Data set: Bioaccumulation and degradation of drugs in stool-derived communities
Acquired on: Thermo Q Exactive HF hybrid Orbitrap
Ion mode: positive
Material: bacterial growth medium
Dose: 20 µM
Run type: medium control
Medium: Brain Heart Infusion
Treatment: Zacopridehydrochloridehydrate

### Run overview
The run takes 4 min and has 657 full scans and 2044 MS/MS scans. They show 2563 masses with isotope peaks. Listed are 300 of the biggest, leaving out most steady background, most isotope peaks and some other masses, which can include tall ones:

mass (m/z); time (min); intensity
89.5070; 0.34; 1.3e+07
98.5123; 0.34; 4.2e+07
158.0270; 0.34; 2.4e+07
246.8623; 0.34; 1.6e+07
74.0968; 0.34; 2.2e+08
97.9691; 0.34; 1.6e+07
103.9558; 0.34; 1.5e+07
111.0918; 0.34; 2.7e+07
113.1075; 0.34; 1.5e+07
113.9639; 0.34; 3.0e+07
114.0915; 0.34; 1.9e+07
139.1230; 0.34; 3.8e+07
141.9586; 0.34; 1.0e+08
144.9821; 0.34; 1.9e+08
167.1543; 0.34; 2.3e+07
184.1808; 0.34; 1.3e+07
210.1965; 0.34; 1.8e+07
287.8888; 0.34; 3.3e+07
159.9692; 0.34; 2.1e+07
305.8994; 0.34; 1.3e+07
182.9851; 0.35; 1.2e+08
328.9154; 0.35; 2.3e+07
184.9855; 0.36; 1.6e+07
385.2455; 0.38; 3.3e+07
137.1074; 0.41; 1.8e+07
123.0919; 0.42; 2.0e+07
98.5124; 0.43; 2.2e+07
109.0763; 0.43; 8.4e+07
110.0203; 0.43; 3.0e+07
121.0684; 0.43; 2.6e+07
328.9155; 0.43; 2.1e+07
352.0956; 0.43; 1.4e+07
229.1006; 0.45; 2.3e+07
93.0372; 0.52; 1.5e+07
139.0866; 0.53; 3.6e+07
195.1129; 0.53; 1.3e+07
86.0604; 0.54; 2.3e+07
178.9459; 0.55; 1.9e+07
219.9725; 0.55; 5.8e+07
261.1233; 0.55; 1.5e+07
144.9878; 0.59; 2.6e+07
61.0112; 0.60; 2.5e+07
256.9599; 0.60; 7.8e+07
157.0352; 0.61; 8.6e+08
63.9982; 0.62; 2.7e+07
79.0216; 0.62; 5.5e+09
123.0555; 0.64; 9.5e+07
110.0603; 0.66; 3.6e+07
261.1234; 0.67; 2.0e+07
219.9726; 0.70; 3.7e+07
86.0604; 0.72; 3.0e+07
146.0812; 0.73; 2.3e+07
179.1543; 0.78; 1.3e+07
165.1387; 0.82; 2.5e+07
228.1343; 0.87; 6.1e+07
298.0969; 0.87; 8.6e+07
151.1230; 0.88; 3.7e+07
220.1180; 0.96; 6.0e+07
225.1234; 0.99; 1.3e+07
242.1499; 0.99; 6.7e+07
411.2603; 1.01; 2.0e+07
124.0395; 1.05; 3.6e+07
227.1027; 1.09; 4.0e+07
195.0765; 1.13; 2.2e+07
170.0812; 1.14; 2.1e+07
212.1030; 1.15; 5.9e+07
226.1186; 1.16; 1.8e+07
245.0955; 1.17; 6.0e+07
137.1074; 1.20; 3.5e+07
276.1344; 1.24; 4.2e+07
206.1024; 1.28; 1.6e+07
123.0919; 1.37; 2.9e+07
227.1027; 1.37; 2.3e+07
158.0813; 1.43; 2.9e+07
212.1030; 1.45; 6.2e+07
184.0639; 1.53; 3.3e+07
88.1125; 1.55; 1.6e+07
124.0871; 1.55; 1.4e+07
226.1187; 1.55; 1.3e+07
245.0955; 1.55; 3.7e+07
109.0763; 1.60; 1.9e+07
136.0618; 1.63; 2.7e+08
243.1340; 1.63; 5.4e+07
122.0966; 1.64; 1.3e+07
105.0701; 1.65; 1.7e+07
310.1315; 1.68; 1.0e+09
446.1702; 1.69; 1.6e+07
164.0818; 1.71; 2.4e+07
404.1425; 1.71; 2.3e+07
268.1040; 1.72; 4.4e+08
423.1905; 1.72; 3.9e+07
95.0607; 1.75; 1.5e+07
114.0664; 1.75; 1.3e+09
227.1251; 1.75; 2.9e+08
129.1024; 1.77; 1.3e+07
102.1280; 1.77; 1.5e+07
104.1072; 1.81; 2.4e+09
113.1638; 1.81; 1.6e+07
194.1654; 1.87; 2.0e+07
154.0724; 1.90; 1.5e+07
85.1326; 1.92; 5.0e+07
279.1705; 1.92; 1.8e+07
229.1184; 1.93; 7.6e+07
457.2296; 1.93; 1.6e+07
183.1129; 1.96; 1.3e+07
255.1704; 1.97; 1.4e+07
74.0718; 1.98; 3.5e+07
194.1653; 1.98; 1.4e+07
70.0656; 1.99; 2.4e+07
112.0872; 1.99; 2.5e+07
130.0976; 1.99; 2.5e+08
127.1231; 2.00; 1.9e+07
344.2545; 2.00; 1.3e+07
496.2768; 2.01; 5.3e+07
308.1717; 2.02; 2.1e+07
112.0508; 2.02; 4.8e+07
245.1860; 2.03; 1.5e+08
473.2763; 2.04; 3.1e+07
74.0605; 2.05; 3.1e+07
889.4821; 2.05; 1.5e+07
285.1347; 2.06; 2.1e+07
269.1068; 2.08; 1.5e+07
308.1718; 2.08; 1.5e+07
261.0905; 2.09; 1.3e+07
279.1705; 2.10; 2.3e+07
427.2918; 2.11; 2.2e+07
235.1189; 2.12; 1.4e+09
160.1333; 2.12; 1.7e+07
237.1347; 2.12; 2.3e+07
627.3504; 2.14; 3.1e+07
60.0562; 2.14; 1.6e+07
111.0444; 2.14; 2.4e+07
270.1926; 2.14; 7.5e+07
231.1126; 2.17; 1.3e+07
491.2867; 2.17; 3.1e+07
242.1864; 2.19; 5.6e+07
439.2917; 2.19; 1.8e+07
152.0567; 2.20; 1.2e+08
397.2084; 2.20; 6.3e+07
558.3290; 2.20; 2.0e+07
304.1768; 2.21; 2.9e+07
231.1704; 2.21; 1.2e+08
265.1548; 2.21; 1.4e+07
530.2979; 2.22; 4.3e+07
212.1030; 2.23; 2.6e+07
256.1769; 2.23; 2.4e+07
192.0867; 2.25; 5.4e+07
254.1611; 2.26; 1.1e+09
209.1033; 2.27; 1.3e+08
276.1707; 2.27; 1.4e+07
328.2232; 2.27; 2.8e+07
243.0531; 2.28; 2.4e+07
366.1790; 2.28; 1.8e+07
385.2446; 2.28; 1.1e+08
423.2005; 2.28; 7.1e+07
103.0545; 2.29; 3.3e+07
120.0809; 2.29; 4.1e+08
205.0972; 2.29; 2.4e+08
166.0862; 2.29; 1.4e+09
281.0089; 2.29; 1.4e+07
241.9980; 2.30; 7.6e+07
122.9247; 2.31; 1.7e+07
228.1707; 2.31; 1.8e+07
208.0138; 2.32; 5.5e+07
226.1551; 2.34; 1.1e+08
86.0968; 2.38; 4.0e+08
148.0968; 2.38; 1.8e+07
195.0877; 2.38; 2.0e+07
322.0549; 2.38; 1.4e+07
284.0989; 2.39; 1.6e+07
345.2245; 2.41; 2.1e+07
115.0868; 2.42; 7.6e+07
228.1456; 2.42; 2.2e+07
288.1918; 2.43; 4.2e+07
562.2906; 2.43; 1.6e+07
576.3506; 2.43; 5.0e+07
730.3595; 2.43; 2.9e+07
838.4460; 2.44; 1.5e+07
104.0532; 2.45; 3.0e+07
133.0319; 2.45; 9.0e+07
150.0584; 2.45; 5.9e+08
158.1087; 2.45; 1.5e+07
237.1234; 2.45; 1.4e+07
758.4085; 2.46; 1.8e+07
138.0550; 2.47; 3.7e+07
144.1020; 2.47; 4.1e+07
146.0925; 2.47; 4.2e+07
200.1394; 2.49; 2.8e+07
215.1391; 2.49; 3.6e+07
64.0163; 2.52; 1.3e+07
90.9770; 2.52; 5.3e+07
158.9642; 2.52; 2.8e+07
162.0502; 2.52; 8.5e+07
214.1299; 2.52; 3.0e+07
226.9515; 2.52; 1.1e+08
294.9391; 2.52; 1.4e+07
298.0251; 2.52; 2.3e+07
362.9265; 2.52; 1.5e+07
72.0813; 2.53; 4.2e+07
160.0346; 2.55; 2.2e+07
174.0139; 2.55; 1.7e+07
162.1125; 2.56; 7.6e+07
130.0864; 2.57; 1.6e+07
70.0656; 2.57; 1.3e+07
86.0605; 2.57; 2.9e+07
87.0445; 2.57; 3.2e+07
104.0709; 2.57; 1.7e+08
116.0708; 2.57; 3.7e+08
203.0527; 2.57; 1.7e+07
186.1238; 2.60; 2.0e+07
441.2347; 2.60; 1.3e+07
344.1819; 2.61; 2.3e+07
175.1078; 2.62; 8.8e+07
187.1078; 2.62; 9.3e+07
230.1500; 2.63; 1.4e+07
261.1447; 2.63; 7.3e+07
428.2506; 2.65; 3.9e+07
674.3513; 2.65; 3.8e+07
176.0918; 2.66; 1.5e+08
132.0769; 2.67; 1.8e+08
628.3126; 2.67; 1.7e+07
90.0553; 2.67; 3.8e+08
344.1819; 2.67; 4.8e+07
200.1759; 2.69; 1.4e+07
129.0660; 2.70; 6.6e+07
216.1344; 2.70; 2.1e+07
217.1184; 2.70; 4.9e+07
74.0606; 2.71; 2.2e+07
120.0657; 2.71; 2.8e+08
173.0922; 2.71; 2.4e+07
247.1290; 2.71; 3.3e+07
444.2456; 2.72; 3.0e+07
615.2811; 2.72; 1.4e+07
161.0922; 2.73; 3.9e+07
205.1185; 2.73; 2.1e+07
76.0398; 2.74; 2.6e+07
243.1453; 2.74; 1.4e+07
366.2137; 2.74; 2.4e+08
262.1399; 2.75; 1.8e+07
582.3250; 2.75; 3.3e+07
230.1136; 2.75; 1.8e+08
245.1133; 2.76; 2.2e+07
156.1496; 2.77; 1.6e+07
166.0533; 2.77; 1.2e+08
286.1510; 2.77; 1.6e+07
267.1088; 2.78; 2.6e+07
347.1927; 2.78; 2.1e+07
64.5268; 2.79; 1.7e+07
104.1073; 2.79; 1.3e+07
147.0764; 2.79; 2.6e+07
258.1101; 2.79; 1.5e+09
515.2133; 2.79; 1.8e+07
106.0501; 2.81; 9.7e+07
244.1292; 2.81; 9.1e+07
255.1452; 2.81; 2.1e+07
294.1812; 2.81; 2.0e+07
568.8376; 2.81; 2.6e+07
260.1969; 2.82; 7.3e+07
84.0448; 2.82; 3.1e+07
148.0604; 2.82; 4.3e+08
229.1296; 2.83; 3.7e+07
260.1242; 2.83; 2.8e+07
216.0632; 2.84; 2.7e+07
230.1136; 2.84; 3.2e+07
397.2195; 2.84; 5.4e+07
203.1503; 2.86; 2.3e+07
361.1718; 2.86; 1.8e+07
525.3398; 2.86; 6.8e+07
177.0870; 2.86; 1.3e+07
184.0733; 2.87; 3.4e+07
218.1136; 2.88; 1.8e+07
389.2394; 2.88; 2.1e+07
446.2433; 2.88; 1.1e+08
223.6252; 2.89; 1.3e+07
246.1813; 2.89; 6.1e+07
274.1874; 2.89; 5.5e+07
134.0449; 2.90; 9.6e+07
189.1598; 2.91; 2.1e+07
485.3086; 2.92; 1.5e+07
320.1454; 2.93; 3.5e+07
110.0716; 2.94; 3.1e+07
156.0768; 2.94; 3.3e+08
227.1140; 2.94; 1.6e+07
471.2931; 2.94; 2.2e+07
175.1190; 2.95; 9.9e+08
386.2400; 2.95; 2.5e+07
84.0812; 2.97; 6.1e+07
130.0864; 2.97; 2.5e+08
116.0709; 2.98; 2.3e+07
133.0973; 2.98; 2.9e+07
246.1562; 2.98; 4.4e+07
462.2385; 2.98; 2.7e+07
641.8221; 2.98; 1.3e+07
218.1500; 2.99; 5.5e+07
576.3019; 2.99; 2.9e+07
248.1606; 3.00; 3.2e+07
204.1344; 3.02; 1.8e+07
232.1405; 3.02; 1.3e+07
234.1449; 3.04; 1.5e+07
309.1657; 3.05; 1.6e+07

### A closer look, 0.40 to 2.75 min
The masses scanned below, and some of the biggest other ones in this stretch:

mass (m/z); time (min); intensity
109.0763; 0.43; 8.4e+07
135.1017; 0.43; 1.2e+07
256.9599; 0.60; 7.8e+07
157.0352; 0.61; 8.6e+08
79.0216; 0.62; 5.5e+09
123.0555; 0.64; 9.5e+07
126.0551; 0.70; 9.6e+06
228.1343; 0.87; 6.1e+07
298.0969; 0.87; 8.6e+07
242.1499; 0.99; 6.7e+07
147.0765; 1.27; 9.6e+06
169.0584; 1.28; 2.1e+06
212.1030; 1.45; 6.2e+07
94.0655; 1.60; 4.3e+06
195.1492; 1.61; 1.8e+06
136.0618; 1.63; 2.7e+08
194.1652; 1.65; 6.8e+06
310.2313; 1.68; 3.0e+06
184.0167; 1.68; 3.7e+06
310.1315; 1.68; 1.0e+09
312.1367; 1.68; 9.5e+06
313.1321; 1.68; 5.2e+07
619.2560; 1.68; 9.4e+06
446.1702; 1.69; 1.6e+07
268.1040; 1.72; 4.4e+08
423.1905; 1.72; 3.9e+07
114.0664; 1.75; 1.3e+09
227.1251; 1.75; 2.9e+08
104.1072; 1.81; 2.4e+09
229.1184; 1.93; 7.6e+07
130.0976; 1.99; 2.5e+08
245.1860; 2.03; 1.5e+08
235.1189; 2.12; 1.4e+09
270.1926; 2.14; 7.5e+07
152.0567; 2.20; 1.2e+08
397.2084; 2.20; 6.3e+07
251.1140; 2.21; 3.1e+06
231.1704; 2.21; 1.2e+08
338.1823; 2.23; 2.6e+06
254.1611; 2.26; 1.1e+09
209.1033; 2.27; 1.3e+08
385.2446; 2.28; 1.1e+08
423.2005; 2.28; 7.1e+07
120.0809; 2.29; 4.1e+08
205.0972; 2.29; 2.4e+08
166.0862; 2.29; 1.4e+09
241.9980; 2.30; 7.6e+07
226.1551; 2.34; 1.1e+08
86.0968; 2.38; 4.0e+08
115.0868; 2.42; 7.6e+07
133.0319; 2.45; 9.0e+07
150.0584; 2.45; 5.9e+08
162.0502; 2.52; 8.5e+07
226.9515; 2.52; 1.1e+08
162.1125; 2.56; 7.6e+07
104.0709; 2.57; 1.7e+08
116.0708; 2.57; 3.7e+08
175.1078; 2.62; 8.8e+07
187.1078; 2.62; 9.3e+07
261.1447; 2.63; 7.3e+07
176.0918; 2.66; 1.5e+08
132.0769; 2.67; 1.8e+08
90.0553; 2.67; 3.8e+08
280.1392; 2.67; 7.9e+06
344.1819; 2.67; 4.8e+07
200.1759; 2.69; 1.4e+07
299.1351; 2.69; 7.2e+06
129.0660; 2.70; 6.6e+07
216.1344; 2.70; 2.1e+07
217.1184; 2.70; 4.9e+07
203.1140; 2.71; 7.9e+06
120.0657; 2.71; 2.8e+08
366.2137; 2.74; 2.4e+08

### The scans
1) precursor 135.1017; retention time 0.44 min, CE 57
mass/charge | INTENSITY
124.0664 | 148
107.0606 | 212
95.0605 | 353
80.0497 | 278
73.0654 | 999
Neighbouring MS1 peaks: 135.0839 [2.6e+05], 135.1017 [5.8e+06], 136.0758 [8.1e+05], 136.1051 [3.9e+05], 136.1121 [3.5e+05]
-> Small ions: 73.0654 C4H9O+. No confident formula. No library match.

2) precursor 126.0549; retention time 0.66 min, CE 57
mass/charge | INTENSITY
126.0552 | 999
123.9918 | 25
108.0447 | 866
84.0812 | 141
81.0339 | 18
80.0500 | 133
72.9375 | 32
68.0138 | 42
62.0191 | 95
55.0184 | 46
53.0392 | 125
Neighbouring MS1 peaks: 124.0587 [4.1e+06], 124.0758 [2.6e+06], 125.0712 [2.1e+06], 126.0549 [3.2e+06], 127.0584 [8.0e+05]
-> Neutral formula C6H7NO2 ([M+H]+); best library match 6-(hydroxymethyl)pyridin-3-ol, SMILES OCc1ccc(O)cn1. Ambiguous: 3-Hydroxypyridine-2-methanol (OCc1ncccc1O) fits too. Compound class: Organoheterocyclic compounds / Pyridines and derivatives.
Peaks:
126.0552: C6H8NO2+ precursor
108.0447: C6H6NO+ (loss of H2O)
81.0339: C5H5O+ (loss of CH3NO)
80.0500: C5H6N+ (loss of CH2O2)
68.0138: C3H2NO+ (loss of C3H6O)
55.0184: C3H3O+ (loss of C3H5NO)
53.0392: C4H5+ (loss of C2H3NO2)

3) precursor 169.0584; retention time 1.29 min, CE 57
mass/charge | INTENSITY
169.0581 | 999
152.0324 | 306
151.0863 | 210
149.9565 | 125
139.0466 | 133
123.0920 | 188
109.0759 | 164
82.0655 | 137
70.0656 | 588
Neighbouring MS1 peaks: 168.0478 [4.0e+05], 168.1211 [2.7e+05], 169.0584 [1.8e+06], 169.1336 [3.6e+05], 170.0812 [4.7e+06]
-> Ion C5H10N2NaO3+, likely [M+Na]+ of C5H10N2O3; structure open. (p = 0.95). Class: Carboxylic acids and derivatives.
Possible structures for C5H10N2O3 [M+Na]+ (probability):
Glutamine, NC(=O)CCC(N)C(=O)O, p=0.37
4-Ureido-butyric acid, NC(=O)NCCCC(=O)O, p=0.06
something else, p=0.57
Peaks:
169.0581: C5H10N2NaO3+ precursor
152.0324: C5H7NNaO3+ (loss of NH3)
82.0655: C5H8N+ (loss of H2NNaO3)
70.0656: C4H8N+ (loss of CH2NNaO3)

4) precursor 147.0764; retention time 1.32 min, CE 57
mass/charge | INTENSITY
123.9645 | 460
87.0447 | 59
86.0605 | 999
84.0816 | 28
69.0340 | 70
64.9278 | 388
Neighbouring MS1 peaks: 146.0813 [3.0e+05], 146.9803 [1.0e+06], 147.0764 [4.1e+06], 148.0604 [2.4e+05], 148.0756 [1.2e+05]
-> Elutes with scan 3, and together they fit one molecule, C5H10N2O3, as [M+Na]+ there and [M+H]+ here. Tentatively 4-Ureido-butyric acid, NC(=O)NCCCC(=O)O (C5H10N2O3, [M+H]+). (p = 0.50).
Possible structures for C5H10N2O3 [M+H]+ (probability):
4-Ureido-butyric acid, NC(=O)NCCCC(=O)O, p=0.50
something else, p=0.50
Peaks:
87.0447: C4H7O2+ (loss of CH4N2O)
86.0605: C4H8NO+ (loss of CH3NO2)
69.0340: C4H5O+ (loss of CH6N2O2)

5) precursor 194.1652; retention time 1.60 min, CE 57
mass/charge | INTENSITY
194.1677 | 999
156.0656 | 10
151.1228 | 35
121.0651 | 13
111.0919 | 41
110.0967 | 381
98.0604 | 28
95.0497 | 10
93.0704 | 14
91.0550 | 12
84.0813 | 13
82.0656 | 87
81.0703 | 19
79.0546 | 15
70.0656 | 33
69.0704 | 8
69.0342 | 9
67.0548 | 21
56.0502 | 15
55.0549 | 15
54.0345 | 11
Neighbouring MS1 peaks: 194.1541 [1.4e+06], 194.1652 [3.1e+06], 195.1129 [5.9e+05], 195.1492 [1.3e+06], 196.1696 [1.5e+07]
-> Ranked ion formulas (unconfirmed): C11H20N3+, score 0.83. If right, neutral C11H19N3, [M+H]+. Assuming C11H20N3+: fragment formulas: 151.1228 C9H15N2+, 111.0919 C6H11N2+, 110.0967 C7H12N+, 82.0656 C5H8N+, 81.0703 C6H9+, 70.0656 C4H8N+, 67.0548 C5H7+. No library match.

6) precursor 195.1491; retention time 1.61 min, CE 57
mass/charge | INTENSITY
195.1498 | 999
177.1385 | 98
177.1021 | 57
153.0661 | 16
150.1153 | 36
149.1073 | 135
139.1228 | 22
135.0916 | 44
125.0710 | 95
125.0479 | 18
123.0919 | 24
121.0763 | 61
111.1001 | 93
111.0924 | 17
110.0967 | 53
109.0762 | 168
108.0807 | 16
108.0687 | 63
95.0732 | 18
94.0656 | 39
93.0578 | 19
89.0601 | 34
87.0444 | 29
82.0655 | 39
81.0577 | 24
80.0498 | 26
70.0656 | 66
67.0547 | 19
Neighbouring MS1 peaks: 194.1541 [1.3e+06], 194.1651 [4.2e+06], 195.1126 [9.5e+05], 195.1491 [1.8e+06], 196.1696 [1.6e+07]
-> Ion formula probably C11H19N2O+. (p = 0.55) The spectrum may be mixed.
Peaks:
195.1498: C11H19N2O+ precursor
177.1385: C11H17N2+ (loss of H2O)
150.1153: C9H14N2+•
149.1073: C9H13N2+ (loss of C2H6O)
139.1228: C8H15N2+ (loss of C3H4O)
135.0916: C8H11N2+ (loss of C3H8O)
125.0710: C6H9N2O+ (loss of C5H10)
123.0919: C7H11N2+ (loss of C4H8O)
121.0763: C7H9N2+ (loss of C4H10O)
111.0924: C6H11N2+ (loss of C5H8O)
110.0967: C7H12N+ (loss of C4H7NO)
109.0762: C6H9N2+ (loss of C5H10O)
108.0807: C7H10N+ (loss of C4H9NO)
108.0687: C6H8N2+•
94.0656: C6H8N+
93.0578: C6H7N+•
82.0655: C5H8N+
80.0498: C5H6N+
70.0656: C4H8N+
67.0547: C5H7+

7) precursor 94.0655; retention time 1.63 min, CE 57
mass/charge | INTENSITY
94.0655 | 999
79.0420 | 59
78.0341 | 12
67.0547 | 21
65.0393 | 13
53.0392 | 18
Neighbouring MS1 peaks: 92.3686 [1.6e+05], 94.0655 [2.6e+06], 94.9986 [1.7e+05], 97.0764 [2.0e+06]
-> The ion is C6H8N+. (p = 0.99). Class: Pyridines and derivatives.
Peaks:
94.0655: C6H8N+ precursor
79.0420: C5H5N+•
78.0341: C5H4N+ (loss of CH4)
67.0547: C5H7+ (loss of HCN)
65.0393: C5H5+ (loss of CH3N)
53.0392: C4H5+ (loss of C2H3N)

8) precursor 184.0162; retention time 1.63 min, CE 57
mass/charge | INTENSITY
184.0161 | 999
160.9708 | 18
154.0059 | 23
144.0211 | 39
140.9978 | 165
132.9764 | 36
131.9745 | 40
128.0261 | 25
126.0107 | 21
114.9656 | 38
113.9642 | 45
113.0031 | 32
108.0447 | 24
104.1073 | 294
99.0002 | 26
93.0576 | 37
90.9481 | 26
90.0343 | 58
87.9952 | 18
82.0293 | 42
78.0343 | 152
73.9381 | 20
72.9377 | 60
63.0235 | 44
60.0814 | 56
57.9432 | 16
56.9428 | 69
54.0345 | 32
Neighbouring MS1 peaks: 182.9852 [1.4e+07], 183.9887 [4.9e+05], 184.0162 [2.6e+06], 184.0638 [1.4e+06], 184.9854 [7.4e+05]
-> The ion is C8H7ClNO2+.

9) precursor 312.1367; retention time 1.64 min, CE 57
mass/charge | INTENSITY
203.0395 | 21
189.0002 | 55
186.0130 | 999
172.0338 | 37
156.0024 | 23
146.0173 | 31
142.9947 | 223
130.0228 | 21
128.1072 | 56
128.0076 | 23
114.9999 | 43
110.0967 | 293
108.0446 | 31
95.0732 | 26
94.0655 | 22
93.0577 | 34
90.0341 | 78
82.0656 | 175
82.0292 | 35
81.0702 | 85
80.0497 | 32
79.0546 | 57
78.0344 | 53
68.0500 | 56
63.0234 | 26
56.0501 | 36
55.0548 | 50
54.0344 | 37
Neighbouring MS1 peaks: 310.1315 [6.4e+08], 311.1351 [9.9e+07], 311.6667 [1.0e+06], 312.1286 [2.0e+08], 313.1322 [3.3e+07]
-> Small ions: 128.1072 C7H14NO+, 110.0967 C7H12N+, 90.0341 C6H4N+, 82.0656 C5H8N+, 81.0702 C6H9+, 79.0546 C6H7+, 78.0344 C5H4N+, 68.0500 C4H6N+. No confident formula. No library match. The spectrum may be mixed.

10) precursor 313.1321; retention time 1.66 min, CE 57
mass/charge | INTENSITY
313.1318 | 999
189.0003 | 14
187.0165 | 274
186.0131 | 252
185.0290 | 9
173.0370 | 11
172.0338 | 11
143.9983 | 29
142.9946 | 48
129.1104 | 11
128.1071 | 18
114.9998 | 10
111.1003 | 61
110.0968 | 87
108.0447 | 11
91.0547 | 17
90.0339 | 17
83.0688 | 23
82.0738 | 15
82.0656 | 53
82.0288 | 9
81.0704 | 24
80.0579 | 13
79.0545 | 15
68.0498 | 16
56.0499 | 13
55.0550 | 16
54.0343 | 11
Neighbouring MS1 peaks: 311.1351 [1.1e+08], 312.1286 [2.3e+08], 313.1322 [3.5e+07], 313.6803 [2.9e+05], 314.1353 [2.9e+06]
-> Small ions: 128.1071 C7H14NO+, 110.0968 C7H12N+, 91.0547 C7H7+, 90.0339 C6H4N+, 82.0656 C5H8N+, 81.0704 C6H9+, 79.0545 C6H7+, 68.0498 C4H6N+. No confident formula. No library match.

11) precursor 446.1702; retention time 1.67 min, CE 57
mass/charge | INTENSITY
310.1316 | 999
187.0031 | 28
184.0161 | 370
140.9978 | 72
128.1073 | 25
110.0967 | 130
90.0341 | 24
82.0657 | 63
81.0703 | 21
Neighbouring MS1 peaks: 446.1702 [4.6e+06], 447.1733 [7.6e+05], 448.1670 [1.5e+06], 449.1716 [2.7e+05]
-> Small ions: 110.0967 C7H12N+, 82.0657 C5H8N+. No confident formula. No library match.

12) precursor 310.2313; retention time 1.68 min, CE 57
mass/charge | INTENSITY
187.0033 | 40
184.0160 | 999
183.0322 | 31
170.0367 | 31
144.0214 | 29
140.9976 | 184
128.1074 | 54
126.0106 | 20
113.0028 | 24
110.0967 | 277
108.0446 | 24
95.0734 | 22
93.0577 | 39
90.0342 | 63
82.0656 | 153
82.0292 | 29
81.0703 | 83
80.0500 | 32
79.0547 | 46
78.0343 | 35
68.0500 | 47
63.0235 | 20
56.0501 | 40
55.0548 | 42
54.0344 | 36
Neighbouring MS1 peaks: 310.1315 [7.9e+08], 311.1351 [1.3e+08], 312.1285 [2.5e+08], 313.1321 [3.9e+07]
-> Small ions: 110.0967 C7H12N+, 90.0342 C6H4N+, 82.0656 C5H8N+, 81.0703 C6H9+. No confident formula. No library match. The spectrum may be mixed.

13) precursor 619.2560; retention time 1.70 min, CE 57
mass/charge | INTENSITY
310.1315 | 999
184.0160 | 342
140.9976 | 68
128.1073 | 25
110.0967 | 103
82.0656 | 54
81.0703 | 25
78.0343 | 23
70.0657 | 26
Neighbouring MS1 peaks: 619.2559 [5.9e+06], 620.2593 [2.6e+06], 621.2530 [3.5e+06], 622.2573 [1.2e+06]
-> The ion is C30H41Cl2N6O4+. (p = 1.00). Class: Benzene and substituted derivatives.
Peaks:
110.0967: C7H12N+
82.0656: C5H8N+

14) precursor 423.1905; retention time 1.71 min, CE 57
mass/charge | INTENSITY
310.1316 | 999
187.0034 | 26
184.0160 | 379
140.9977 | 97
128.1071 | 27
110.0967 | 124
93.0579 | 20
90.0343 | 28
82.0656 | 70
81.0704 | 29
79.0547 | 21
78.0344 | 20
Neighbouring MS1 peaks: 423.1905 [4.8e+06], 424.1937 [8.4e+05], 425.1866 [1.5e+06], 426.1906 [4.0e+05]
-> Ion formula probably C19H28ClN6O3+. (p = 0.68).
Possible structures for C19H27ClN6O3 [M+H]+ (probability):
COc1cc(N)c(Cl)cc1C(=O)NCC1CCN(CCC(O)n2ccnn2)CC1 (in silico), p=0.09
COc1cc(N)c(Cl)cc1C(=O)NCC1CC[N+]([O-])(CCCn2ccnn2)CC1 (in silico), p=0.04
COc1cc(N)c(Cl)cc1C(=O)NCC1CCN(CCCn2ccnn2)CC1O (in silico), p=0.04
something else, p=0.83
Peaks:
184.0160: C8H7ClNO2+
110.0967: C7H12N+
82.0656: C5H8N+

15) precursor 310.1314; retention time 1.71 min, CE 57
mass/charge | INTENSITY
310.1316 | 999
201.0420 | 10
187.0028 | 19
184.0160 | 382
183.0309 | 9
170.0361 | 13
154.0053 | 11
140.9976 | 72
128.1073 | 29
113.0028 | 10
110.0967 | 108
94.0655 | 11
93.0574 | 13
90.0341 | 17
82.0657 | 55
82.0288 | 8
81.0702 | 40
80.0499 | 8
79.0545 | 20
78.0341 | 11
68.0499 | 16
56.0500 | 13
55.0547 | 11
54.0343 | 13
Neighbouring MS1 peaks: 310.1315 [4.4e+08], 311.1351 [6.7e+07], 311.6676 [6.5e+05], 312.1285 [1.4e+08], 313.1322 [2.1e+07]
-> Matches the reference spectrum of Zacopride. Formula C15H20ClN3O2, ion [M+H]+, structure COc1cc(N)c(Cl)cc1C(=O)NC1CN2CCC1CC2.
Peaks:
310.1316: C15H21ClN3O2+ precursor
184.0160: C8H7ClNO2+ (*C(=O)c1cc(Cl)c(N)cc1OC)
154.0053: C7H5ClNO+
140.9976: C6H4ClNO+•
128.1073: C7H14NO+
110.0967: C7H12N+ (*C1CN2CCC1CC2)
90.0341: C6H4N+
82.0657: C5H8N+
81.0702: C6H9+
80.0499: C5H6N+
79.0545: C6H7+
68.0499: C4H6N+
56.0500: C3H6N+
55.0547: C4H7+
54.0343: C3H4N+

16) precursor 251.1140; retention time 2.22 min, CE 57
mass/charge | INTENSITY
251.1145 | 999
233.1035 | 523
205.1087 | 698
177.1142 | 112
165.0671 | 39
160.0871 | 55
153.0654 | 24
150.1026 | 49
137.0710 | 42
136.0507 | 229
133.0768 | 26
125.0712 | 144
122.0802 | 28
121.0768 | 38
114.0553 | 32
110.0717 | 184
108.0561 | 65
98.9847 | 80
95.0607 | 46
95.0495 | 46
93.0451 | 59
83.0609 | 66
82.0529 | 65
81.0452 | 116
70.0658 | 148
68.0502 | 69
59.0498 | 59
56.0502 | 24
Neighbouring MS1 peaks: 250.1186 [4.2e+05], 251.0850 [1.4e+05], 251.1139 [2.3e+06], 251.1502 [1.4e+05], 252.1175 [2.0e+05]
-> Ion C11H15N4O3+, likely [M+H]+ of C11H14N4O3; structure open. (p = 0.97). Class: Carboxylic acids and derivatives.
Peaks:
251.1145: C11H15N4O3+ precursor
233.1035: C11H13N4O2+ (loss of H2O)
205.1087: C10H13N4O+ (loss of CH2O2)
165.0671: C8H9N2O2+ (loss of C3H6N2O)
160.0871: C9H10N3+ (loss of C2H5NO3)
150.1026: C8H12N3+
137.0710: C7H9N2O+
136.0507: C6H6N3O+
125.0712: C6H9N2O+
121.0768: C7H9N2+
114.0553: C5H8NO2+
110.0717: C5H8N3+
108.0561: C5H6N3+
95.0607: C5H7N2+
95.0495: C6H7O+
93.0451: C5H5N2+
83.0609: C4H7N2+
81.0452: C4H5N2+
70.0658: C4H8N+
68.0502: C4H6N+
59.0498: C3H7O+

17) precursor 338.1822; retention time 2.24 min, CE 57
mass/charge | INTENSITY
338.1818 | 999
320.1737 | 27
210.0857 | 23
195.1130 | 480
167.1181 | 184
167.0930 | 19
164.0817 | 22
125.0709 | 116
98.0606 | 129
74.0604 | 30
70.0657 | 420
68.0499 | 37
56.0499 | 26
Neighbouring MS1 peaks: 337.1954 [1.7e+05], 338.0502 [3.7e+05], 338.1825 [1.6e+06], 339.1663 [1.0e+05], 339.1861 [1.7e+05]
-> Ion formula probably C15H24N5O4+. (p = 0.59).
Peaks:
338.1818: C15H24N5O4+ precursor
195.1130: C10H15N2O2+
167.1181: C9H15N2O+
164.0817: C8H10N3O+
125.0709: C6H9N2O+
98.0606: C5H8NO+
74.0604: C3H8NO+
70.0657: C4H8N+
68.0499: C4H6N+
56.0499: C3H6N+

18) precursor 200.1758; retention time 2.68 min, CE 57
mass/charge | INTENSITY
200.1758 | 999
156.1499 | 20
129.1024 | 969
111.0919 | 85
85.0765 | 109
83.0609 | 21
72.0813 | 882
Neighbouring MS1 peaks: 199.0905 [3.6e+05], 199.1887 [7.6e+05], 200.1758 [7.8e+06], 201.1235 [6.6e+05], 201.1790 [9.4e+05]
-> The ion is C10H22N3O+. (p = 0.97).
Peaks:
200.1758: C10H22N3O+ precursor
129.1024: C6H13N2O+ (loss of C4H9N)
111.0919: C6H11N2+ (loss of C4H11NO)
85.0765: C4H9N2+
72.0813: C4H10N+

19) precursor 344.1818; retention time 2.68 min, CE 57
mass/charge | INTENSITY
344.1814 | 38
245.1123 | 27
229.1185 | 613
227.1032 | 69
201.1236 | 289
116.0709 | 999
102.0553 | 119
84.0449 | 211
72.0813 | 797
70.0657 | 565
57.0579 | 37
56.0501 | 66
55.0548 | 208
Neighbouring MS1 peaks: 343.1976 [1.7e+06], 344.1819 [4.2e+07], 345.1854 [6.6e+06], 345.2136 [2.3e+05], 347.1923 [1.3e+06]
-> Ion C15H26N3O6+, likely [M+H]+ of C15H25N3O6; structure open. (p = 1.00). Class: Carboxylic acids and derivatives.
Possible structures for C15H25N3O6 [M+H]+ (probability):
Val-Glu-Pro, CC(C)C(N)C(=O)NC(CCC(=O)O)C(=O)N1CCCC1C(=O)O, p=0.38
Glu-Val-Pro, CC(C)C(NC(=O)C(N)CCC(=O)O)C(=O)N1CCCC1C(=O)O, p=0.11
something else, p=0.51
Peaks:
344.1814: C15H26N3O6+ precursor
229.1185: C10H17N2O4+
227.1032: C10H15N2O4+
201.1236: C9H17N2O3+
116.0709: C5H10NO2+
102.0553: C4H8NO2+
84.0449: C4H6NO+
72.0813: C4H10N+
70.0657: C4H8N+
56.0501: C3H6N+
55.0548: C4H7+

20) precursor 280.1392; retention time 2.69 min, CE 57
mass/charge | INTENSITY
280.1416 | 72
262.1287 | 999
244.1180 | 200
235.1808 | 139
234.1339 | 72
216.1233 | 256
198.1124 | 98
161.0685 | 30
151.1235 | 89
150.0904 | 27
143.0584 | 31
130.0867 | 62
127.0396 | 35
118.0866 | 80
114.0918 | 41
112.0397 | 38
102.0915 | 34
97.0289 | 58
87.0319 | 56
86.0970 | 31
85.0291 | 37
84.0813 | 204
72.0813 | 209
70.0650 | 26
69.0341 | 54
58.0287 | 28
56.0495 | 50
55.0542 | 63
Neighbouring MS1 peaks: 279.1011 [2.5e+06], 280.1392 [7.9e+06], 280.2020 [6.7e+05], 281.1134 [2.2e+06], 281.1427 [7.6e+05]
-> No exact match. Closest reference: a known compound, CC(C)(C)C(N)C(=O)OCC(=O)C(O)C(O)C(O)CO ([M+H]+ 294.1547), shifted by -14.0157 (-CH2). Ion C11H22NO7+, neutral C11H21NO7. The scaffold is a hypothesis.
Peaks:
280.1416: C11H22NO7+ precursor
262.1287: C11H20NO6+ (loss of H2O)
244.1180: C11H18NO5+ (loss of 2 H2O)
234.1339: C10H20NO5+ (loss of CH2O2)
216.1233: C10H18NO4+ (loss of CH2O2 + H2O)
198.1124: C10H16NO3+
130.0867: C6H12NO2+
118.0866: C5H12NO2+
114.0918: C6H12NO+
102.0915: C5H12NO+
97.0289: C5H5O2+
86.0970: C5H12N+
85.0291: C4H5O2+
84.0813: C5H10N+
72.0813: C4H10N+
70.0650: C4H8N+
55.0542: C4H7+

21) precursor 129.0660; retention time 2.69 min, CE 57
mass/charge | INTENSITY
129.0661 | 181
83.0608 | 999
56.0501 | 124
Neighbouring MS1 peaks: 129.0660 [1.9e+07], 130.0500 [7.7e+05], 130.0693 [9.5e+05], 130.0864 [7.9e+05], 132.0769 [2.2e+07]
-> The ion is C5H9N2O2+. (p = 1.00). Class: Carboxylic acids and derivatives. May be an in-source fragment.
Peaks:
129.0661: C5H9N2O2+ precursor
83.0608: C4H7N2+ (loss of CH2O2)
56.0501: C3H6N+ (loss of C2H3NO2)

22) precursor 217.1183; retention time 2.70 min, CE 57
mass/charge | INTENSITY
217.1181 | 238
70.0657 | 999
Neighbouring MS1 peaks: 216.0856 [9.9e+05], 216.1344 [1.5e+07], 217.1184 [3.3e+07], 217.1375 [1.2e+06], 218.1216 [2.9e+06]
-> Ion C9H17N2O4+, likely [M+H]+ of C9H16N2O4; structure open. (p = 1.00). Class: Carboxylic acids and derivatives.
Possible structures for C9H16N2O4 [M+H]+ (probability):
prolylthreonine, CC(O)C(NC(=O)C1CCCN1)C(=O)O, p=0.47
H-thr-pro-oh, CC(O)C(N)C(=O)N1CCCC1C(=O)O, p=0.04
something else, p=0.49
Peaks:
217.1181: C9H17N2O4+ precursor
70.0657: C4H8N+

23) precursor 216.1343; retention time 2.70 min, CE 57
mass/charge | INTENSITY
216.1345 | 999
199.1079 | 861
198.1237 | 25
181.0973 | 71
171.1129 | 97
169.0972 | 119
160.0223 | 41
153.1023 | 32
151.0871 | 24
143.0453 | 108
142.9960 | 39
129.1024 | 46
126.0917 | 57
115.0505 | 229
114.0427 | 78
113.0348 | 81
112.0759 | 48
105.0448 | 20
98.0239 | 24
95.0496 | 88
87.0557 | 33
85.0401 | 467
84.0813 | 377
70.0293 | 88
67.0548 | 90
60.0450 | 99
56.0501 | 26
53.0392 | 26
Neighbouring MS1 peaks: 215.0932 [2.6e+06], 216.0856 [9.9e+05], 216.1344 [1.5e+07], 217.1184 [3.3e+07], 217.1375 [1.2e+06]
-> The ion is C9H18N3O3+. (p = 0.99). Class: Carboxylic acids and derivatives.
Peaks:
216.1345: C9H18N3O3+ precursor
199.1079: C9H15N2O3+ (loss of NH3)
181.0973: C9H13N2O2+ (loss of H2O + NH3)
171.1129: C8H15N2O2+ (loss of CH3NO)
169.0972: C8H13N2O2+ (loss of CH5NO)
143.0453: C5H7N2O3+ (loss of C4H11N)
129.1024: C6H13N2O+ (loss of C3H5NO2)
126.0917: C7H12NO+ (loss of C2H6N2O2)
115.0505: C4H7N2O2+
113.0348: C4H5N2O2+
112.0759: C6H10NO+
95.0496: C6H7O+
85.0401: C3H5N2O+
84.0813: C5H10N+
70.0293: C3H4NO+
67.0548: C5H7+
60.0450: C2H6NO+

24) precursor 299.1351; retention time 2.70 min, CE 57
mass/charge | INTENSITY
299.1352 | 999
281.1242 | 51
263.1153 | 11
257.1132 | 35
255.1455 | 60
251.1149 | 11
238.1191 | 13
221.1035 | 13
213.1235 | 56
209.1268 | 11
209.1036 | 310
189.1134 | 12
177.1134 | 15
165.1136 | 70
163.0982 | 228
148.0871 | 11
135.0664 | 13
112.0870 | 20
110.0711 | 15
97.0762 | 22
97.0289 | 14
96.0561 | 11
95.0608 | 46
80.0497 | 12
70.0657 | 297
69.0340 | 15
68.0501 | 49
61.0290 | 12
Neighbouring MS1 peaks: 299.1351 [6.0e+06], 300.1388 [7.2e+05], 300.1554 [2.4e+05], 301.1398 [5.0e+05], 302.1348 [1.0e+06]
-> Ion C12H19N4O5+, likely [M+H]+ of C12H18N4O5; structure open. (p = 0.80).
Peaks:
299.1352: C12H19N4O5+ precursor
281.1242: C12H17N4O4+ (loss of H2O)
257.1132: C11H17N2O5+ (loss of CH2N2)
255.1455: C11H19N4O3+ (loss of CO2)
238.1191: C11H16N3O3+ (loss of CH3NO2)
221.1035: C10H13N4O2+ (loss of C2H6O3)
213.1235: C10H17N2O3+ (loss of C2H2N2O2)
209.1036: C9H13N4O2+ (loss of C3H6O3)
165.1136: C8H13N4+
163.0982: C8H11N4+
112.0870: C5H10N3+
110.0711: C5H8N3+
97.0762: C5H9N2+
97.0289: C5H5O2+
95.0608: C5H7N2+
70.0657: C4H8N+
69.0340: C4H5O+
68.0501: C4H6N+

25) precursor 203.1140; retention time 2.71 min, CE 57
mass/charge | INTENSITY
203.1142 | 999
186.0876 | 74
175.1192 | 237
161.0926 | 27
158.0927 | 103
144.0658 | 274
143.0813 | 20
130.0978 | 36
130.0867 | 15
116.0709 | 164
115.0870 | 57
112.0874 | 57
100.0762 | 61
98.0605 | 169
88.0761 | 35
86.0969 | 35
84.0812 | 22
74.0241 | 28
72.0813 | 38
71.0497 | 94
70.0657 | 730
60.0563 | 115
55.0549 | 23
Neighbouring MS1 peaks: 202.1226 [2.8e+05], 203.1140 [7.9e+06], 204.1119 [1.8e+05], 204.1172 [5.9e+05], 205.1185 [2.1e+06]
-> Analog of C4:0 N-Acyl Arginine (CCCC(=O)NC(CCCN=C(N)N)C(=O)O); mass difference -42.0470, -C3H6. That gives C7H14N4O3 ([M+H]+). The link is tentative.
Peaks:
203.1142: C7H15N4O3+ precursor
186.0876: C7H12N3O3+ (loss of NH3)
175.1192: C6H15N4O2+ (loss of CO)
161.0926: C6H13N2O3+ (loss of CH2N2)
158.0927: C6H12N3O2+ (loss of CH3NO)
144.0658: C6H10NO3+ (loss of CH5N3)
143.0813: C6H11N2O2+ (loss of CH4N2O)
130.0978: C5H12N3O+ (loss of C2H3NO2)
116.0709: C5H10NO2+ (loss of C2H5N3O)
115.0870: C5H11N2O+ (loss of C2H4N2O2)
112.0874: C5H10N3+ (loss of C2H5NO3)
100.0762: C5H10NO+
98.0605: C5H8NO+
88.0761: C4H10NO+
74.0241: C2H4NO2+
72.0813: C4H10N+
71.0497: C4H7O+
70.0657: C4H8N+

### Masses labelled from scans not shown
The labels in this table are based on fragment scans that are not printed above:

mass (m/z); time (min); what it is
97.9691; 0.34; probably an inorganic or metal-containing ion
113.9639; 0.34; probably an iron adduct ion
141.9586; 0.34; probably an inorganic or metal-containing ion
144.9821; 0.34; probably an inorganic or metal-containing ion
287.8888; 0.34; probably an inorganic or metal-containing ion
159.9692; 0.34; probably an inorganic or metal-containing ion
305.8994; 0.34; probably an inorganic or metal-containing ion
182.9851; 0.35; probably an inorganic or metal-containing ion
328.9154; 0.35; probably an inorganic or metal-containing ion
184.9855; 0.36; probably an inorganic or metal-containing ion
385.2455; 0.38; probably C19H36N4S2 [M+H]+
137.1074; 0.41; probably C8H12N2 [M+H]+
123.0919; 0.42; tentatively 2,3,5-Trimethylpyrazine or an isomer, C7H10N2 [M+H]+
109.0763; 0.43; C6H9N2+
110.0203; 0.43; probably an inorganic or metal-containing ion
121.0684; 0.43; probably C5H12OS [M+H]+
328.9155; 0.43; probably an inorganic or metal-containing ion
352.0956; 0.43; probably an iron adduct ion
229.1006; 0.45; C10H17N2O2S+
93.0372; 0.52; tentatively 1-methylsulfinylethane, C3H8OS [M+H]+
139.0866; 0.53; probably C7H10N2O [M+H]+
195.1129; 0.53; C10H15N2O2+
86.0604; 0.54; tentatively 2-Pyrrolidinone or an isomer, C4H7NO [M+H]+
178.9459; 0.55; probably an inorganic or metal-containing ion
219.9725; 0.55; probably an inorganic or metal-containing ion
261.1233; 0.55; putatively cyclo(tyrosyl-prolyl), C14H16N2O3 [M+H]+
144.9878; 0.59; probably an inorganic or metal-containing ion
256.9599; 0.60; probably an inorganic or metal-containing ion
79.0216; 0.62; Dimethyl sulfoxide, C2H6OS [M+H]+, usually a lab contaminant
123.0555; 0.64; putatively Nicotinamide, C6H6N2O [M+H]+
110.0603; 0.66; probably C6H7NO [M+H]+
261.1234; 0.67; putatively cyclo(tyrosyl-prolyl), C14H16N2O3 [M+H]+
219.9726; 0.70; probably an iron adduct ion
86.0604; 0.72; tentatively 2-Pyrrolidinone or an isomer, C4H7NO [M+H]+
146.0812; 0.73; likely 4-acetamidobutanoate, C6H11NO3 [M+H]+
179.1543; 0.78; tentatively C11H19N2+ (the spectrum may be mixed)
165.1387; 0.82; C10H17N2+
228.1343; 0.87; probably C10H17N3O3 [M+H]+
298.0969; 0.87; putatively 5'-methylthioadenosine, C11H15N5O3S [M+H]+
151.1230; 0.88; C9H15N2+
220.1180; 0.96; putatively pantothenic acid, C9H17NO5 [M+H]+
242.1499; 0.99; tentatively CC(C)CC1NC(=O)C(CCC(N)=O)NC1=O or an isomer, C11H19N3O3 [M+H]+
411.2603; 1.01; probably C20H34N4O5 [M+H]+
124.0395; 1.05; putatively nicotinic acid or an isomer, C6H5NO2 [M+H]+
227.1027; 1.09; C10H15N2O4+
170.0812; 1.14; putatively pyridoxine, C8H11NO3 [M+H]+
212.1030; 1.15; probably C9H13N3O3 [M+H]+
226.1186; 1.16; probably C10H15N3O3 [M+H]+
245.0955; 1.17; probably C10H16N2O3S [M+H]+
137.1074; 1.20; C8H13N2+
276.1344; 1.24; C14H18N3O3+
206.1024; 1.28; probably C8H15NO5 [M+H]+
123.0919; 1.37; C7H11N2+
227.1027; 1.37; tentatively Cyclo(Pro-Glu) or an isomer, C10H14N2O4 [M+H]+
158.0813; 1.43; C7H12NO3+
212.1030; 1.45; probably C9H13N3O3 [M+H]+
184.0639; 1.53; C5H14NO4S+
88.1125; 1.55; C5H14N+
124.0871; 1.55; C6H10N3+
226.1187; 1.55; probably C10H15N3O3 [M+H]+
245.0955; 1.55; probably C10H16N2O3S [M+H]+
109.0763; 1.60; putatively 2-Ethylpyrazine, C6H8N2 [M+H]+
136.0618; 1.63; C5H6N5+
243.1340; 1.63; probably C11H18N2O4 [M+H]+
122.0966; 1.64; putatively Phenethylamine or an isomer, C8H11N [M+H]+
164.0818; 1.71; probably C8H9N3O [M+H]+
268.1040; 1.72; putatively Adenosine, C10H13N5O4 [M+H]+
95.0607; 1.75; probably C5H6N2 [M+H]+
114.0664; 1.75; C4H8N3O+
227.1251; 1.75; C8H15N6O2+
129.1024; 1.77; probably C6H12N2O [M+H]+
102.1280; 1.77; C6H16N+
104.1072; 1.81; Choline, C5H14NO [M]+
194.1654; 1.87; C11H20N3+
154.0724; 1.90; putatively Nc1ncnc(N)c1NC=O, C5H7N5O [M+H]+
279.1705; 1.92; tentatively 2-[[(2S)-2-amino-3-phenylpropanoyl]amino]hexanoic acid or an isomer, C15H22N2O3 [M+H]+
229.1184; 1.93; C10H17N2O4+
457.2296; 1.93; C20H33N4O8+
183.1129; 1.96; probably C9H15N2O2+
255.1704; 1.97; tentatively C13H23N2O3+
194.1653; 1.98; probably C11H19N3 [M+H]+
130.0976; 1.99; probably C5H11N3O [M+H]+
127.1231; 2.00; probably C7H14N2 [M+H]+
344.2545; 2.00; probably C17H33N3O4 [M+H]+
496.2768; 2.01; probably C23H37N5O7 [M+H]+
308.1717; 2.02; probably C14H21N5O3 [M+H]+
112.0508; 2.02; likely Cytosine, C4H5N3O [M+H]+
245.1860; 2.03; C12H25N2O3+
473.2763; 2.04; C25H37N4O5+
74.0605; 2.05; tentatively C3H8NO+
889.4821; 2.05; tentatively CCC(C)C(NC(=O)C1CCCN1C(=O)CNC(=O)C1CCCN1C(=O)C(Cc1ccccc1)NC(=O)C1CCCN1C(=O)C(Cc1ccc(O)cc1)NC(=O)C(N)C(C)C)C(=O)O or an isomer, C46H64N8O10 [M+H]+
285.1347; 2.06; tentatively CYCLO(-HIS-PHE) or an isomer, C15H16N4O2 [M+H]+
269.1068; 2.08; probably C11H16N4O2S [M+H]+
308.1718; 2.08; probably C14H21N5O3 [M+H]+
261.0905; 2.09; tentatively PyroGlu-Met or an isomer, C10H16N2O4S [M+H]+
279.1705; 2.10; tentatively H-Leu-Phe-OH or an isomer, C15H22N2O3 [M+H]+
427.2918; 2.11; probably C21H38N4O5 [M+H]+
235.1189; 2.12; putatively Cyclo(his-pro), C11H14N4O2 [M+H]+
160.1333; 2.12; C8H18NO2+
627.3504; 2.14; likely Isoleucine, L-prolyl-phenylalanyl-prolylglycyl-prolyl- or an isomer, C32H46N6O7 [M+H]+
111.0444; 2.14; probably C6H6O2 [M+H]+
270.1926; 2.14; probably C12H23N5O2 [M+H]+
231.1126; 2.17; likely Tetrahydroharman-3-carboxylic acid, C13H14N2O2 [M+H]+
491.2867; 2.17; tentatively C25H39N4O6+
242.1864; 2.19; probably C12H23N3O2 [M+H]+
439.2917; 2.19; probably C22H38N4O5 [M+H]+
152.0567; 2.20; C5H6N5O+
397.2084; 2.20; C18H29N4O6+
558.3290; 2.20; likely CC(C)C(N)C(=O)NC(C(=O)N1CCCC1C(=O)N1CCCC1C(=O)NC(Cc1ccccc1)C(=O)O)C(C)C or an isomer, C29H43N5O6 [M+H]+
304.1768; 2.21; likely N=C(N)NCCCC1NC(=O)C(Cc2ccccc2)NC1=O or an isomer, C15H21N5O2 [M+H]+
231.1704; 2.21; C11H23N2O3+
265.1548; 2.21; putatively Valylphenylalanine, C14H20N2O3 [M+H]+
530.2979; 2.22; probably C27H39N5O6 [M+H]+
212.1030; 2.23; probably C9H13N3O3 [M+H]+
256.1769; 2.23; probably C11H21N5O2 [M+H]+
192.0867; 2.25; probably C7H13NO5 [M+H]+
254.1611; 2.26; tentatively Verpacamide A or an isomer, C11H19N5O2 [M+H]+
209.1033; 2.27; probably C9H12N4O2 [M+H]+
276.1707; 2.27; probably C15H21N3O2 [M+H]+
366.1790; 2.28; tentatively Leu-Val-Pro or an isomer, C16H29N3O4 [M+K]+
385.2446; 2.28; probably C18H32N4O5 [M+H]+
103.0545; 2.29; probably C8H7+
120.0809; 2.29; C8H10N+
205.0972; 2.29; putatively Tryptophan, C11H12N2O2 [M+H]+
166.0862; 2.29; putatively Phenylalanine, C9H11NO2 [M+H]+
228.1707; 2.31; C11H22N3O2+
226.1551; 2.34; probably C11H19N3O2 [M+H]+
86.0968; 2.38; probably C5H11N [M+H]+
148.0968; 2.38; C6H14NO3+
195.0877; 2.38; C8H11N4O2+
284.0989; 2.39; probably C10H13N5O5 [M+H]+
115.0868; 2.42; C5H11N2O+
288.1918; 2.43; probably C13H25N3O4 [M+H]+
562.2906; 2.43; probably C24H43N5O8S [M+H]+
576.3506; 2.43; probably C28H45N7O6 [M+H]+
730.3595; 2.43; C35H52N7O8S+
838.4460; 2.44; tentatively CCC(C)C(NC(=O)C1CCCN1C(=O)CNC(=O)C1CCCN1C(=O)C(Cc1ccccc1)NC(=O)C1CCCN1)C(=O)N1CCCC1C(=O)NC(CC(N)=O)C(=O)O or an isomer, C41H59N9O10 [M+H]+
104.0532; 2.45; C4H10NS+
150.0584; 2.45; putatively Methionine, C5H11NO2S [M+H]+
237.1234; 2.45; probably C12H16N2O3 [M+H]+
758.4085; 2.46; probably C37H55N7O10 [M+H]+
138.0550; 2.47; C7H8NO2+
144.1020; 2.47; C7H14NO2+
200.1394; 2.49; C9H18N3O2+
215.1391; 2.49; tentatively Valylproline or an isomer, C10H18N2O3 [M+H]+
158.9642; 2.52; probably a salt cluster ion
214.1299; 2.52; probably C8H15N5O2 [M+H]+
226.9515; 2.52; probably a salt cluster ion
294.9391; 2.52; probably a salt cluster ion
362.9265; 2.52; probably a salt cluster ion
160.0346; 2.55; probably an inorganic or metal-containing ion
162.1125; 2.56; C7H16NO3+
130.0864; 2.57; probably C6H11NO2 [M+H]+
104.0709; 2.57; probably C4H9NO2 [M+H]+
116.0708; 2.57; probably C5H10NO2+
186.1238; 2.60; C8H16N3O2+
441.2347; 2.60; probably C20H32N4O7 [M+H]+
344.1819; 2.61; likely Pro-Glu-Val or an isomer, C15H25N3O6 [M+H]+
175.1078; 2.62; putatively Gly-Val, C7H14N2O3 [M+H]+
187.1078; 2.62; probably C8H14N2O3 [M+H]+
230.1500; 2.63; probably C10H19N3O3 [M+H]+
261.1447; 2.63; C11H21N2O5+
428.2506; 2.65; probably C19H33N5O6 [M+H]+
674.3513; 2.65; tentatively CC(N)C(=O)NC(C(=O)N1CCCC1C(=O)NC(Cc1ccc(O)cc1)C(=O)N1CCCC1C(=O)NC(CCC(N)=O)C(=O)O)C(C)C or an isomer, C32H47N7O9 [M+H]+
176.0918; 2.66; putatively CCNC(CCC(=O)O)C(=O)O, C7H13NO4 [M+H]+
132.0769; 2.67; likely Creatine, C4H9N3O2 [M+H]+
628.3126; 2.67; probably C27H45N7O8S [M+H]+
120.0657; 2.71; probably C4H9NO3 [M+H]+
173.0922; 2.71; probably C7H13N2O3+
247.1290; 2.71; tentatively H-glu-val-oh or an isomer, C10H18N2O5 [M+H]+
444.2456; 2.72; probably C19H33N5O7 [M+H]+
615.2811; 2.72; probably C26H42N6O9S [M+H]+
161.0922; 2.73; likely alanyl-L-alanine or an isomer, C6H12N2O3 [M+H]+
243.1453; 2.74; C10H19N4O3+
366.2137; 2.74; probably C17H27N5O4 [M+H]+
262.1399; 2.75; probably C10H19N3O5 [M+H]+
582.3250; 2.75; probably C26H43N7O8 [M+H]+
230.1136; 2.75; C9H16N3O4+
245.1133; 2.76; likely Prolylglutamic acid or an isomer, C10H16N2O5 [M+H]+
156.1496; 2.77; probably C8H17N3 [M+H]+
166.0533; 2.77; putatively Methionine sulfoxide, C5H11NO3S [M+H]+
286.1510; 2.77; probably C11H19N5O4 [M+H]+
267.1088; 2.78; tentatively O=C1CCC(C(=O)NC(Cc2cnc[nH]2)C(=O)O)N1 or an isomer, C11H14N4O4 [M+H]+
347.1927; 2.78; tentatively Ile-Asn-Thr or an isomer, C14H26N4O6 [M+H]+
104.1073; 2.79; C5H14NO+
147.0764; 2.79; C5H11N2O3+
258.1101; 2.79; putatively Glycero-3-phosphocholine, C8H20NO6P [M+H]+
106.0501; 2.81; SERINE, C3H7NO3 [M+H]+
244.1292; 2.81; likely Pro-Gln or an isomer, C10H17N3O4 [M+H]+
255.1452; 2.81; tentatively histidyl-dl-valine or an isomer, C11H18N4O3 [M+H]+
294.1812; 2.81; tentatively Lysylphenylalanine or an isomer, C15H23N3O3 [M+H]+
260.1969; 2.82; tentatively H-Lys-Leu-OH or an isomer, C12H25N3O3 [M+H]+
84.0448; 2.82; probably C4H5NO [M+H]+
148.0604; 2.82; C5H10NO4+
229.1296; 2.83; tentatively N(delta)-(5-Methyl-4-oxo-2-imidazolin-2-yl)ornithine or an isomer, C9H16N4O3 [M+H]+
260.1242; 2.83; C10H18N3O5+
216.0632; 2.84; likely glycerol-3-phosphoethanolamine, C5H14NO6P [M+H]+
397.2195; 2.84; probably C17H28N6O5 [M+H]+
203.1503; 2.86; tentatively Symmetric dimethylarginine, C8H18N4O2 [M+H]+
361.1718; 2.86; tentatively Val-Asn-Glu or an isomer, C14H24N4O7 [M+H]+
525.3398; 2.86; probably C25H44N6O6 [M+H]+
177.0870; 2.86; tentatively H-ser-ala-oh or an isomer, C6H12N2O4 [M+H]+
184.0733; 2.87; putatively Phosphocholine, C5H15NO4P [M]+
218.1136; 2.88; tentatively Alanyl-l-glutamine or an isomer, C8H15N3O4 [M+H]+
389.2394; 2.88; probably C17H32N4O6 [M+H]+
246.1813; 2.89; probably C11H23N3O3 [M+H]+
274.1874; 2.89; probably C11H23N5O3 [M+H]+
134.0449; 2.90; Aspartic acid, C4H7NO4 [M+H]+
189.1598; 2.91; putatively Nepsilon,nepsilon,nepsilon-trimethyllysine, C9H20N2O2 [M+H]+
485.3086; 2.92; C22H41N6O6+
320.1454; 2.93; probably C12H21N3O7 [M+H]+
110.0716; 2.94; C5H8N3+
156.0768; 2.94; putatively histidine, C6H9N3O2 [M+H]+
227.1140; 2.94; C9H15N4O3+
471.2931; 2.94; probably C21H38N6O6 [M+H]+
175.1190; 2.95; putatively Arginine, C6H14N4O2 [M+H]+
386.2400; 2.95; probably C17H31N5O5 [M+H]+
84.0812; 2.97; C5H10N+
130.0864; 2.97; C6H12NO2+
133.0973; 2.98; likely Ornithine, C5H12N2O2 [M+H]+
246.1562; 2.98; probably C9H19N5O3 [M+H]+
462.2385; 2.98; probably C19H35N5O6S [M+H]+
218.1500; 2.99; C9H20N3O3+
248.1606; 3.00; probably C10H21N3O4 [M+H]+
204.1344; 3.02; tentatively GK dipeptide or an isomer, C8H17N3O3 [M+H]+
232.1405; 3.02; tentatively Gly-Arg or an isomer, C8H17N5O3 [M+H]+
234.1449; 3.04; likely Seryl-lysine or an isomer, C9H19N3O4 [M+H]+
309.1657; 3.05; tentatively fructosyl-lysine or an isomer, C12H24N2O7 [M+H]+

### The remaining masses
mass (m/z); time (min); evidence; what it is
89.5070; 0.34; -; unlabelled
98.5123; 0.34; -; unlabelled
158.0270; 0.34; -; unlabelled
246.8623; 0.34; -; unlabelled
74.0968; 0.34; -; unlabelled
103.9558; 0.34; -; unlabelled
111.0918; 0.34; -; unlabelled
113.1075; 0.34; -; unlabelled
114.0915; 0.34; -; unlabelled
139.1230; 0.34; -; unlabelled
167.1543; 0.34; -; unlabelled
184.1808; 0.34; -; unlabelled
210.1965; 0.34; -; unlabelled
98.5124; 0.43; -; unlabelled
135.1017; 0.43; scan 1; unlabelled
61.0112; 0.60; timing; probably [M+H-H2O]+ of the molecule that gives 79.0216 (Dimethyl sulfoxide), usually a lab contaminant
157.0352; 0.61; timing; probably [2M+H]+ of the molecule that gives 79.0216 (Dimethyl sulfoxide), usually a lab contaminant
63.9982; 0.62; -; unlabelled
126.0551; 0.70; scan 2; putatively 6-(hydroxymethyl)pyridin-3-ol or an isomer, C6H7NO2 [M+H]+
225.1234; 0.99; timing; probably [M+H-NH3]+ of the molecule that gives 242.1499 (tentatively CC(C)CC1NC(=O)C(CCC(N)=O)NC1=O or an isomer)
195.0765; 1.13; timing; probably [M+H-NH3]+ of the molecule that gives 212.1030 (C9H13N3O3)
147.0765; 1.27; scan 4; tentatively 4-Ureido-butyric acid, C5H10N2O3 [M+H]+
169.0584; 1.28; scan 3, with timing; probably [M+Na]+ of the molecule that gives 147.0765 (tentatively 4-Ureido-butyric acid)
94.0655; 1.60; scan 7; C6H8N+
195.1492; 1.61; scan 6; tentatively C11H19N2O+ (the spectrum may be mixed)
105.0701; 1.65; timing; probably [M+H-NH3]+ of the molecule that gives 122.0966 (putatively Phenethylamine or an isomer)
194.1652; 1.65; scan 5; unlabelled
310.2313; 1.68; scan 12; unlabelled
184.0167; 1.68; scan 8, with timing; C8H7ClNO2+, probably an in-source fragment of the molecule that gives 310.1315 (putatively Zacopride)
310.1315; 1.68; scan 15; putatively Zacopride, C15H20ClN3O2 [M+H]+
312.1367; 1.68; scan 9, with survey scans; probably an isotope peak of 310.1315
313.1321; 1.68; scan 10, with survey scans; probably an isotope peak of 310.1315
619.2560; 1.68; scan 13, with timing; probably [2M+H]+ of the molecule that gives 310.1315 (putatively Zacopride)
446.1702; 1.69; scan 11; unlabelled
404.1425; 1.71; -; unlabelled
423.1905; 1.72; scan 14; tentatively C19H28ClN6O3+
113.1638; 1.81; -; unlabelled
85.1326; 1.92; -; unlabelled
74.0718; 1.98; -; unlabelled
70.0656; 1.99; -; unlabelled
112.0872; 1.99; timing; probably [M+H-H2O]+ of the molecule that gives 130.0976 (C5H11N3O)
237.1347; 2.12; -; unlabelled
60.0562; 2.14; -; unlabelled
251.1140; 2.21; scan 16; probably C11H14N4O3 [M+H]+
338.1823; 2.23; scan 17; tentatively C15H24N5O4+
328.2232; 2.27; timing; probably [M+H]+ of the molecule that gives 366.1790 (tentatively Leu-Val-Pro or an isomer)
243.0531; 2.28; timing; probably [M+K]+ of the molecule that gives 205.0972 (putatively Tryptophan)
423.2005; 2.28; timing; probably [M+K]+ of the molecule that gives 385.2446 (C18H32N4O5)
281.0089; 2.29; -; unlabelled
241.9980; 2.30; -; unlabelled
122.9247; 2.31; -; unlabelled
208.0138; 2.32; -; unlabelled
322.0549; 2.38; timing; probably [M+K]+ of the molecule that gives 284.0989 (C10H13N5O5)
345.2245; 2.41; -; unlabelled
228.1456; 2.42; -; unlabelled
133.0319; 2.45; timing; probably [M+H-NH3]+ of the molecule that gives 150.0584 (putatively Methionine)
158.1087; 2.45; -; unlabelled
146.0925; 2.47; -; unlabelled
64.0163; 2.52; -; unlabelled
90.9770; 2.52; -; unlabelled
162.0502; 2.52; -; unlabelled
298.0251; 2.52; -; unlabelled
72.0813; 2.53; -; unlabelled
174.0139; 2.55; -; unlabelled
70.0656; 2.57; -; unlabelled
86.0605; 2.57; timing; probably [M+H-H2O]+ of the molecule that gives 104.0709 (C4H9NO2)
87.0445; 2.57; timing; probably [M+H-NH3]+ of the molecule that gives 104.0709 (C4H9NO2)
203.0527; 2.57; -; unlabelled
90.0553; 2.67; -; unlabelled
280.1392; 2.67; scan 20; probably C11H21NO7 [M+H]+
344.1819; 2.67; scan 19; probably C15H25N3O6 [M+H]+
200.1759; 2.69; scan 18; C10H22N3O+
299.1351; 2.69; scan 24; probably C12H18N4O5 [M+H]+
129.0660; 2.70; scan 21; C5H9N2O2+
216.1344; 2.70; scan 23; C9H18N3O3+
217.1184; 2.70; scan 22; probably C9H16N2O4 [M+H]+
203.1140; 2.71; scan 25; probably C7H14N4O3 [M+H]+
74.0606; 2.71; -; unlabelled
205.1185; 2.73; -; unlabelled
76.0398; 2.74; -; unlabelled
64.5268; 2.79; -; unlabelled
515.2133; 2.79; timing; probably [2M+H]+ of the molecule that gives 258.1101 (putatively Glycero-3-phosphocholine)
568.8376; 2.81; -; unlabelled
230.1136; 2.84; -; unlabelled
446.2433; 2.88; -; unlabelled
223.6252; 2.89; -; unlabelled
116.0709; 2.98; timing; probably [M+H-NH3]+ of the molecule that gives 133.0973 (likely Ornithine)
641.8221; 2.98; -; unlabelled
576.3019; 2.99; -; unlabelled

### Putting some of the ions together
- At 0.62 min, 3 masses probably come from one molecule, Dimethyl sulfoxide (C2H6OS), usually a lab contaminant: 79.0216 [M+H]+, 61.0112 [M+H-H2O]+ and 157.0352 [2M+H]+.
- At 0.99 min, 2 masses probably come from one molecule, tentatively CC(C)CC1NC(=O)C(CCC(N)=O)NC1=O or an isomer (C11H19N3O3): 242.1499 [M+H]+ and 225.1234 [M+H-NH3]+.
- At 1.15 min, 2 masses probably come from one molecule, C9H13N3O3: 212.1030 [M+H]+ and 195.0765 [M+H-NH3]+.
- At 1.27 min, 2 masses probably come from one molecule, tentatively 4-Ureido-butyric acid (C5H10N2O3): 147.0765 [M+H]+ and 169.0584 [M+Na]+.
- At 1.64 min, 2 masses probably come from one molecule, putatively Phenethylamine or an isomer (C8H11N): 122.0966 [M+H]+ and 105.0701 [M+H-NH3]+.
- At 1.68 min, 3 masses probably come from one molecule, putatively Zacopride (C15H20ClN3O2): 310.1315 [M+H]+, 619.2560 [2M+H]+ and 184.0167 fragment.
- At 1.99 min, 2 masses probably come from one molecule, C5H11N3O: 130.0976 [M+H]+ and 112.0872 [M+H-H2O]+.
- At 2.28 min, 2 masses probably come from one molecule, tentatively Leu-Val-Pro or an isomer (C16H29N3O4): 366.1790 [M+K]+ and 328.2232 [M+H]+.
- At 2.28 min, 2 masses probably come from one molecule, C18H32N4O5: 385.2446 [M+H]+ and 423.2005 [M+K]+.
- At 2.29 min, 2 masses probably come from one molecule, putatively Tryptophan (C11H12N2O2): 205.0972 [M+H]+ and 243.0531 [M+K]+.
- At 2.39 min, 2 masses probably come from one molecule, C10H13N5O5: 284.0989 [M+H]+ and 322.0549 [M+K]+.
- At 2.45 min, 2 masses probably come from one molecule, putatively Methionine (C5H11NO2S): 150.0584 [M+H]+ and 133.0319 [M+H-NH3]+.
- At 2.57 min, 3 masses probably come from one molecule, C4H9NO2: 104.0709 [M+H]+, 86.0605 [M+H-H2O]+ and 87.0445 [M+H-NH3]+.
- At 2.79 min, 2 masses probably come from one molecule, putatively Glycero-3-phosphocholine (C8H20NO6P): 258.1101 [M+H]+ and 515.2133 [2M+H]+.
- At 2.98 min, 2 masses probably come from one molecule, likely Ornithine (C5H12N2O2): 133.0973 [M+H]+ and 116.0709 [M+H-NH3]+.